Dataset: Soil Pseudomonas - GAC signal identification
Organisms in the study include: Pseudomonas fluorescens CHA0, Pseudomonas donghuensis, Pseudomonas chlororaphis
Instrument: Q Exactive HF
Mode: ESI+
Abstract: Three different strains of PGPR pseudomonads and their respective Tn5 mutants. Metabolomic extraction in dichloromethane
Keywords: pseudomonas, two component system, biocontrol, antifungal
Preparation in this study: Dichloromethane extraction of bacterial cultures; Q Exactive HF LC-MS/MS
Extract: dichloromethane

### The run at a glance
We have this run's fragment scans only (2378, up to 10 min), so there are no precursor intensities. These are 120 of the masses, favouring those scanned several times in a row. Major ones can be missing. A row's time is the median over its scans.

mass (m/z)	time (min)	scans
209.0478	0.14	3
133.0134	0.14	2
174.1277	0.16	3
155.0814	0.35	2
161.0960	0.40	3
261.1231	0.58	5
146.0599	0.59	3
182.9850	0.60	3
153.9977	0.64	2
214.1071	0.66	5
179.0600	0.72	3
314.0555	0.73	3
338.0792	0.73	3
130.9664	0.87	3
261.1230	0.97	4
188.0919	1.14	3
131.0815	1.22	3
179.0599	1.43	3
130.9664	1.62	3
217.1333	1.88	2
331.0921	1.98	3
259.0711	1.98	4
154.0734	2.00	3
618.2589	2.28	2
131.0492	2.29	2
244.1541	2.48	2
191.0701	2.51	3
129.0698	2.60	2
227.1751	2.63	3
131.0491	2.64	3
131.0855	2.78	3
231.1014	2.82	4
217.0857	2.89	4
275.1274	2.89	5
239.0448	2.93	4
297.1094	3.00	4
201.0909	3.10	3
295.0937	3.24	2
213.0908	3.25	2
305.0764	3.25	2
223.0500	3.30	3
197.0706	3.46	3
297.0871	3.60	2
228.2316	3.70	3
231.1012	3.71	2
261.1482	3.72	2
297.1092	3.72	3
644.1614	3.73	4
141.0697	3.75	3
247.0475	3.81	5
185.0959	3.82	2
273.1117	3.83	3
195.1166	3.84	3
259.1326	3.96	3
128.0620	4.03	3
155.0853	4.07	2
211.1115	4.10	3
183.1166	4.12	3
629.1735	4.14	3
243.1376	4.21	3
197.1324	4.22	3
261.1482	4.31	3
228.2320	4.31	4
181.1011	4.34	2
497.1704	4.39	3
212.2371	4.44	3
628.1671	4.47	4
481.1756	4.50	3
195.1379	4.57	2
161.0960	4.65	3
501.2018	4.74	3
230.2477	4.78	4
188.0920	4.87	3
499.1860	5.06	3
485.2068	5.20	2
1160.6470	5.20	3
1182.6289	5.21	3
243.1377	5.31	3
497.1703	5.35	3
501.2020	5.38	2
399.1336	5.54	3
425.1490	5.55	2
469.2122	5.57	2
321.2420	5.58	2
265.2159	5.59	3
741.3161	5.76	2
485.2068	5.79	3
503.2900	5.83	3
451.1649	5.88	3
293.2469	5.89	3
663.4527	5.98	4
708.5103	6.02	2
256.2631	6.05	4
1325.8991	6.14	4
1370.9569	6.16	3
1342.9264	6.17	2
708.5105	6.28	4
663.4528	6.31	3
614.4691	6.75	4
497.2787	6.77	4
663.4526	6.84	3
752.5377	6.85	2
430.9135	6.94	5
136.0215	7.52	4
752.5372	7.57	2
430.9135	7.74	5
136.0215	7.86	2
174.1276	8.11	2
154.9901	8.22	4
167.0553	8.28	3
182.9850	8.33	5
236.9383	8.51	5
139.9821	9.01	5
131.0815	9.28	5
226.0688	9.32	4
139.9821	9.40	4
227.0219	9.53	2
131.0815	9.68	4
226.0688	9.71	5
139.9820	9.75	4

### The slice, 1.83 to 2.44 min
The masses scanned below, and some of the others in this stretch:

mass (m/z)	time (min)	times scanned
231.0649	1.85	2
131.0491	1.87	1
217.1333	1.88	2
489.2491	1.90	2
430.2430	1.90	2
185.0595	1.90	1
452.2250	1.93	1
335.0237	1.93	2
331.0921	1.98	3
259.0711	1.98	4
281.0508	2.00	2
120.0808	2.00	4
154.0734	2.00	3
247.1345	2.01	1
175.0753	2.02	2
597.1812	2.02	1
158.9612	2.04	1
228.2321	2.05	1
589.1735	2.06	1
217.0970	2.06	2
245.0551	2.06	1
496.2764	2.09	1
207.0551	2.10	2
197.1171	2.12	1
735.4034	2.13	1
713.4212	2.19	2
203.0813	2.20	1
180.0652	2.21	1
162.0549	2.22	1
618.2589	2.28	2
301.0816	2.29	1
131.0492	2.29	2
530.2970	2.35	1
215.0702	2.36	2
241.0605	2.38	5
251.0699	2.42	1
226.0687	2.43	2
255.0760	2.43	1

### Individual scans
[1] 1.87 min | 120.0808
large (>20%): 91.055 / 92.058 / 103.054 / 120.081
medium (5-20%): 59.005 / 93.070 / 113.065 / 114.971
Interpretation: Composition C8H10N+; not identified further. A better scan would help confirm this. Estimated probability 0.98.
Peaks:
- m/z 120.081 C8H10N+ (precursor)
- m/z 103.054 C8H7+ (NH3 lost)
- m/z 93.070 C7H9+ (HCN lost)
- m/z 91.055 C7H7+ (CH3N lost)

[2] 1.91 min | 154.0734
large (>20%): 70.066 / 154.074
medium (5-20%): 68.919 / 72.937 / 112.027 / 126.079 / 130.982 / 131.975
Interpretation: Losses from the precursor: CO to 126.079, C3H6 to 112.027.

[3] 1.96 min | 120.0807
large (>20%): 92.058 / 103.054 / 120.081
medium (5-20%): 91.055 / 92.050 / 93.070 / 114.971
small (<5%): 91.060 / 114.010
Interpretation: Composition C8H10N+; not identified further. Estimated probability 1.00.
Peaks:
- m/z 120.081 C8H10N+ (precursor)
- m/z 103.054 C8H7+ (NH3 lost)
- m/z 93.070 C7H9+ (HCN lost)
- m/z 92.050 C6H6N+ (C2H4 lost)
- m/z 91.055 C7H7+ (CH3N lost)

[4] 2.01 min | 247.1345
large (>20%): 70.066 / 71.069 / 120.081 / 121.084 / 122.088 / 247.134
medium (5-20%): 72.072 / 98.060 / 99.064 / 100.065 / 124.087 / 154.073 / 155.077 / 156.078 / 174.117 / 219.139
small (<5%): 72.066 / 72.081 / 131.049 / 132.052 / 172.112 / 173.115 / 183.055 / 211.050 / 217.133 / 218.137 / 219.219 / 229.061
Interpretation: Losses from the precursor: CO to 219.139. Low-mass fragments fit 124.087 C6H10N3+, 70.066 C4H8N+. Commonly read as 70.066 (proline immonium), though other structures fit.

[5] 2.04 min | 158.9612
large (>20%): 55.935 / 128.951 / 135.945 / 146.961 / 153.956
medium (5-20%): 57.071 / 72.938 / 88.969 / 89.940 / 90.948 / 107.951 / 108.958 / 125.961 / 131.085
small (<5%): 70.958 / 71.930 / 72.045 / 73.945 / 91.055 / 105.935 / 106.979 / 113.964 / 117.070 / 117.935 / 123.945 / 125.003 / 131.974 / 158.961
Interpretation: Reads as inorganic or metal-containing ion. Estimated probability 0.80.

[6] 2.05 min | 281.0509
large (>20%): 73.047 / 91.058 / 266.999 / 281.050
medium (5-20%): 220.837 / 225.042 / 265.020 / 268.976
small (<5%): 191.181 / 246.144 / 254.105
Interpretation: Reads as siloxane background ion. Estimated probability 0.95.

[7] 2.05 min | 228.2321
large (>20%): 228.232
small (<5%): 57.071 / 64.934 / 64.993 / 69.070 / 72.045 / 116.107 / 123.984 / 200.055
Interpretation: Tentatively Tetradecanamide, CCCCCCCCCCCCCC(N)=O or a related isomer (C14H29NO, [M+H]+). Estimated probability 0.53.
Peaks:
- m/z 228.232 C14H30NO+ (precursor)
- m/z 116.107 C6H14NO+ (C8H16 lost)
- m/z 72.045 C3H6NO+ (C11H24 lost)
- m/z 69.070 C5H9+ (C9H21NO lost)
- m/z 57.071 C4H9+ (C10H21NO lost)

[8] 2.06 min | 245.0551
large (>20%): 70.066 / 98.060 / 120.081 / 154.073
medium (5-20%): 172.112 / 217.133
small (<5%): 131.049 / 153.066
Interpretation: Low-mass fragments fit 120.081 C8H10N+, 98.060 C5H8NO+, 70.066 C4H8N+. Commonly read as 120.081 (phenylalanine immonium), 70.066 (proline immonium), though other structures fit.

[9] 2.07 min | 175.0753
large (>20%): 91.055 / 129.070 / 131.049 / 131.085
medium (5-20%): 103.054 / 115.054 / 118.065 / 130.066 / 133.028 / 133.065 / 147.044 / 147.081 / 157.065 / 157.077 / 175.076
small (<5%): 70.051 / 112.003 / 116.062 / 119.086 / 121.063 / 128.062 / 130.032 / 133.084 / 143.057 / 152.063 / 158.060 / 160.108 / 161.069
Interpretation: Composition C11H11O2+; not identified further. Estimated probability 1.00.
Peaks:
- m/z 175.076 C11H11O2+ (precursor)
- m/z 157.065 C11H9O+ (H2O lost)
- m/z 147.081 C10H11O+ (CO lost)
- m/z 147.044 C9H7O2+ (C2H4 lost)
- m/z 133.065 C9H9O+ (C2H2O lost)
- m/z 133.028 C8H5O2+ (C3H6 lost)
- m/z 131.085 C10H11+ (CO2 lost)
- m/z 131.049 C9H7O+ (C2H4O lost)
- m/z 129.070 C10H9+ (CH2O2 lost)
- m/z 119.086 C9H11+ (C2O2 lost)
- m/z 115.054 C9H7+ (C2H4O2 lost)
- m/z 103.054 C8H7+ (C3H4O2 lost)
- m/z 91.055 C7H7+ (C4H4O2 lost)

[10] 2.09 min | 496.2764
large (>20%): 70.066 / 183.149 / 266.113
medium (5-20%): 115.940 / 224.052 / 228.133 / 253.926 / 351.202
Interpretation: C23H38N5O7+; most likely C23H37N5O7 as [M+H]+. No structure assigned. Estimated probability 0.91. Class: Polypeptides.
Candidates for C23H37N5O7 [M+H]+, with the chance of each:
- CCC(C)C(NC(=O)C1CCCN1C(=O)CNC(=O)C1CCC(=O)N1)C(=O)NC(C(=O)O)C(C)C (in silico) (0.08)
- CC(C)CC(NC(=O)C1CCCN1C(=O)CNC(=O)C1CCC(=O)N1)C(=O)NC(C(=O)O)C(C)C (in silico) (0.06)
- other (0.86)
Peaks:
- m/z 266.113 C12H16N3O4+
- m/z 224.052 C5H10N3O7+
- m/z 183.149 C10H19N2O+
- m/z 70.066 C4H8N+

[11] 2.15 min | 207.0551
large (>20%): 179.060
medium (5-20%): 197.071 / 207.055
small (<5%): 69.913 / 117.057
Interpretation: phenazine-1-carboxylic acid, O=C(O)c1cccc2nc3ccccc3nc12; C13H8N2O2, [M+H-H2O]+. No standard was run. Estimated probability 0.96.
Candidates for C13H8N2O2 [M+H-H2O]+, with the chance of each:
- phenazine-1-carboxylic acid, O=C(O)c1cccc2nc3ccccc3nc12 (0.96)
- other (0.04)
Peaks:
- m/z 207.055 C13H7N2O+ (precursor)
- m/z 179.060 C12H7N2+ (CO lost)

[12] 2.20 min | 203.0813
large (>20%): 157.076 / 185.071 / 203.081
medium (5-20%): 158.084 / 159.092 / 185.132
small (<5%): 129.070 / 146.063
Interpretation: C11H11N2O2+; most likely C11H10N2O2 as [M+H]+. No structure assigned. Estimated probability 0.95.
Candidates for C11H10N2O2 [M+H]+, with the chance of each:
- Vasicinone, O=c1c2ccccc2nc2n1CCC2O (0.37)
- other (0.63)
Peaks:
- m/z 203.081 C11H11N2O2+ (precursor)
- m/z 185.071 C11H9N2O+ (H2O lost)
- m/z 159.092 C10H11N2+ (CO2 lost)
- m/z 158.084 C10H10N2+•
- m/z 157.076 C10H9N2+ (CH2O2 lost)
- m/z 129.070 C10H9+ (CH2N2O2 lost)

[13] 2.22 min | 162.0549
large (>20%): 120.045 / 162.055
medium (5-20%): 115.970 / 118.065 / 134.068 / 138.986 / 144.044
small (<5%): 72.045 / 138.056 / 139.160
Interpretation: C9H8NO2+; most likely C9H7NO2 as [M+H]+. No structure assigned. Estimated probability 0.80.
Peaks:
- m/z 162.055 C9H8NO2+ (precursor)
- m/z 144.044 C9H6NO+ (H2O lost)
- m/z 120.045 C7H6NO+ (C2H2O lost)
- m/z 118.065 C8H8N+ (CO2 lost)

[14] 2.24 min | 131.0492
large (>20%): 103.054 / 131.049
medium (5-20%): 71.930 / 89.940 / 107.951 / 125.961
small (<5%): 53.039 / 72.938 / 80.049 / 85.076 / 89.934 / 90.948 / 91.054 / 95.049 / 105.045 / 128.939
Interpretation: Composition C9H7O+; not identified further. Estimated probability 0.98.
Peaks:
- m/z 131.049 C9H7O+ (precursor)
- m/z 103.054 C8H7+ (CO lost)

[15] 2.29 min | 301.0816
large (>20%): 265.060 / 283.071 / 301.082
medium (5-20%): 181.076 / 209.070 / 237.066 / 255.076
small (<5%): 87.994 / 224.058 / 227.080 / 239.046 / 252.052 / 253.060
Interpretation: C15H13N2O5+; most likely C15H12N2O5 as [M+H]+. No structure assigned. Estimated probability 0.95.
Peaks:
- m/z 301.082 C15H13N2O5+ (precursor)
- m/z 283.071 C15H11N2O4+ (H2O lost)
- m/z 265.060 C15H9N2O3+ (2 H2O lost)
- m/z 255.076 C14H11N2O3+ (CH2O2 lost)
- m/z 239.046 C13H7N2O3+ (C2H6O2 lost)
- m/z 237.066 C14H9N2O2+ (CH2O2 + H2O lost)
- m/z 209.070 C13H9N2O+ (C2H4O4 lost)
- m/z 181.076 C12H9N2+ (C3H4O5 lost)

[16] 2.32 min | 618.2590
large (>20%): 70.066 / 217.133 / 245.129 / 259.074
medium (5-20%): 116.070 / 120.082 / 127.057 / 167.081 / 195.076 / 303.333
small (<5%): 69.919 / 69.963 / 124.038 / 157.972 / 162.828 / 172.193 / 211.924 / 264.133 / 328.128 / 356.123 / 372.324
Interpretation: C29H40N5O8S+; most likely C29H39N5O8S as [M+H]+. No structure assigned. Estimated probability 0.94. Class: Polypeptides.
Candidates for C29H39N5O8S [M+H]+, with the chance of each:
- CS(=O)CCC(NC(=O)C1CCC(=O)N1)C(=O)N1CCCC1C(=O)NC(Cc1ccccc1)C(=O)N1CCCC1C(=O)O (in silico) (0.15)
- other (0.85)
Peaks:
- m/z 245.129 C14H17N2O2+
- m/z 217.133 C13H17N2O+
- m/z 167.081 C8H11N2O2+
- m/z 157.972 C4NO6+
- m/z 127.057 C7H11S+
- m/z 120.082 C8H10N+
- m/z 116.070 C5H10NO2+
- m/z 70.066 C4H8N+

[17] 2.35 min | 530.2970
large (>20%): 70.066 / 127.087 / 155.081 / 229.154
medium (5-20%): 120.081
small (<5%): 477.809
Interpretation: C27H40N5O6+; most likely C27H39N5O6 as [M+H]+. No structure assigned. Estimated probability 0.97.
Candidates for C27H39N5O6 [M+H]+, with the chance of each:
- CCC(C)C(NC(=O)C1CCCN1C(=O)C(Cc1ccccc1)NC(=O)C1CCCN1C(=O)CN)C(=O)O (0.49)
- CC(C)CC(NC(=O)C1CCCN1C(=O)C(Cc1ccccc1)NC(=O)C1CCCN1C(=O)CN)C(=O)O (0.21)
- other (0.30)
Peaks:
- m/z 229.154 C11H21N2O3+
- m/z 155.081 C7H11N2O2+
- m/z 127.087 C6H11N2O+
- m/z 120.081 C8H10N+
- m/z 70.066 C4H8N+

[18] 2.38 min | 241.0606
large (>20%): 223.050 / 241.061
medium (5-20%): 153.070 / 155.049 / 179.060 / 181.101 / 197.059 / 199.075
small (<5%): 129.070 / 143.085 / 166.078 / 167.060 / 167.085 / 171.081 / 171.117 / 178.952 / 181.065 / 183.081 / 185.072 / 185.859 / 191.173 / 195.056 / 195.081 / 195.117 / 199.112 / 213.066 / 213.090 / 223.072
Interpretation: C13H9N2O3+; most likely C13H8N2O3 as [M+H]+. No structure assigned. Estimated probability 0.97.
Candidates for C13H8N2O3 [M+H]+, with the chance of each:
- 6-hydroxyphenazine-1-carboxylic acid, O=C(O)c1cccc2nc3c(O)cccc3nc12 (0.07)
- 2-Hydroxyphenanzine-1-Carboxylic acid, O=C(O)c1c(O)ccc2nc3ccccc3nc12 (0.05)
- other (0.88)
Peaks:
- m/z 241.061 C13H9N2O3+ (precursor)
- m/z 223.050 C13H7N2O2+ (H2O lost)
- m/z 213.066 C12H9N2O2+ (CO lost)
- m/z 185.072 C11H9N2O+ (C2O2 lost)
- m/z 179.060 C12H7N2+ (CH2O3 lost)
- m/z 167.060 C11H7N2+ (C2H2O3 lost)
- m/z 155.049 C11H7O+ (C2H2N2O2 lost)
- m/z 153.070 C12H9+ (CN2O3 lost)
- m/z 129.070 C10H9+ (C3N2O3 lost)

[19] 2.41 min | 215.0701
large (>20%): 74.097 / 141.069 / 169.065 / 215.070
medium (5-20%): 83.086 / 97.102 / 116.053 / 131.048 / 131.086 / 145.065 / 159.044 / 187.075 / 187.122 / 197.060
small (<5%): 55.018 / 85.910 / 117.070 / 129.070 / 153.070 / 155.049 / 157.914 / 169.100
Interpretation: Composition C13H11O3+; not identified further. Estimated probability 0.99.
Peaks:
- m/z 215.070 C13H11O3+ (precursor)
- m/z 197.060 C13H9O2+ (H2O lost)
- m/z 187.075 C12H11O2+ (CO lost)
- m/z 169.065 C12H9O+ (CH2O2 lost)
- m/z 159.044 C10H7O2+ (C3H4O lost)
- m/z 155.049 C11H7O+ (C2H4O2 lost)
- m/z 145.065 C10H9O+ (C3H2O2 lost)
- m/z 141.069 C11H9+ (C2H2O3 lost)
- m/z 131.086 C10H11+ (C3O3 lost)
- m/z 131.048 C9H7O+ (C4H4O2 lost)
- m/z 55.018 C3H3O+ (C10H8O2 lost)

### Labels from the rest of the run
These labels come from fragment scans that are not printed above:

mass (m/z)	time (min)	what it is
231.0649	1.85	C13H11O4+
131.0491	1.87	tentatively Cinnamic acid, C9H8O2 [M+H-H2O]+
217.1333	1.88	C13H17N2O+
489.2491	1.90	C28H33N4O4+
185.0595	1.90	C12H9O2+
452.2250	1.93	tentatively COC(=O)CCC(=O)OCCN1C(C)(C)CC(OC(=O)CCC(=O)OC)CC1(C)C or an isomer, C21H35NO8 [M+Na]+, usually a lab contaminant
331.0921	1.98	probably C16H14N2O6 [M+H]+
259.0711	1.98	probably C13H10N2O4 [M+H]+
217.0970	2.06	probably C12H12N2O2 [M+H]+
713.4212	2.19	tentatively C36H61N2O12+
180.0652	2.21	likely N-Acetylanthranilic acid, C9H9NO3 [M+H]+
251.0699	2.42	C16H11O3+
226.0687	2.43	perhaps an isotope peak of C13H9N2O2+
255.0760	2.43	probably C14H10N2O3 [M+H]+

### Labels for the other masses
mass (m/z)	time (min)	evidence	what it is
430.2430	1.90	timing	probably [M+H]+ of the molecule that gives 452.2250 (C21H35NO8), usually a lab contaminant
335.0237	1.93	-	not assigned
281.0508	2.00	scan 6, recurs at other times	probably a siloxane background ion (perhaps background, or a peak's tail)
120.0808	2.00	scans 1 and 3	probably C8H10N+
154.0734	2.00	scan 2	not assigned
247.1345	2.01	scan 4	not assigned
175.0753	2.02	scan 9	C11H11O2+
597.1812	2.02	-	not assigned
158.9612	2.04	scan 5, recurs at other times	probably an inorganic or metal-containing ion (perhaps background, or a peak's tail)
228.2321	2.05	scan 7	tentatively Tetradecanamide or an isomer, C14H29NO [M+H]+, usually a lab contaminant
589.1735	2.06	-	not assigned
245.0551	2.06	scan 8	not assigned
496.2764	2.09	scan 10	probably C23H37N5O7 [M+H]+
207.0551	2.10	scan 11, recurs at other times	phenazine-1-carboxylic acid, C13H8N2O2 [M+H-H2O]+ (perhaps background, or a peak's tail)
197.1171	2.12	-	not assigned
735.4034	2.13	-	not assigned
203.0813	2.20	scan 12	probably C11H10N2O2 [M+H]+
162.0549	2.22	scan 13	probably C9H7NO2 [M+H]+
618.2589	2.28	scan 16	probably C29H39N5O8S [M+H]+
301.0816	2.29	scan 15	probably C15H12N2O5 [M+H]+
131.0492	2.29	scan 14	C9H7O+
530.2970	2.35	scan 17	probably C27H39N5O6 [M+H]+
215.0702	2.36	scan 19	C13H11O3+
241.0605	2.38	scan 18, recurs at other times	probably C13H8N2O3 [M+H]+ (perhaps background, or a peak's tail)

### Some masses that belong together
- At 1.93 min, 2 masses probably come from one molecule, tentatively COC(=O)CCC(=O)OCCN1C(C)(C)CC(OC(=O)CCC(=O)OC)CC1(C)C or an isomer (C21H35NO8), usually a lab contaminant: 452.2250 [M+Na]+ and 430.2430 [M+H]+.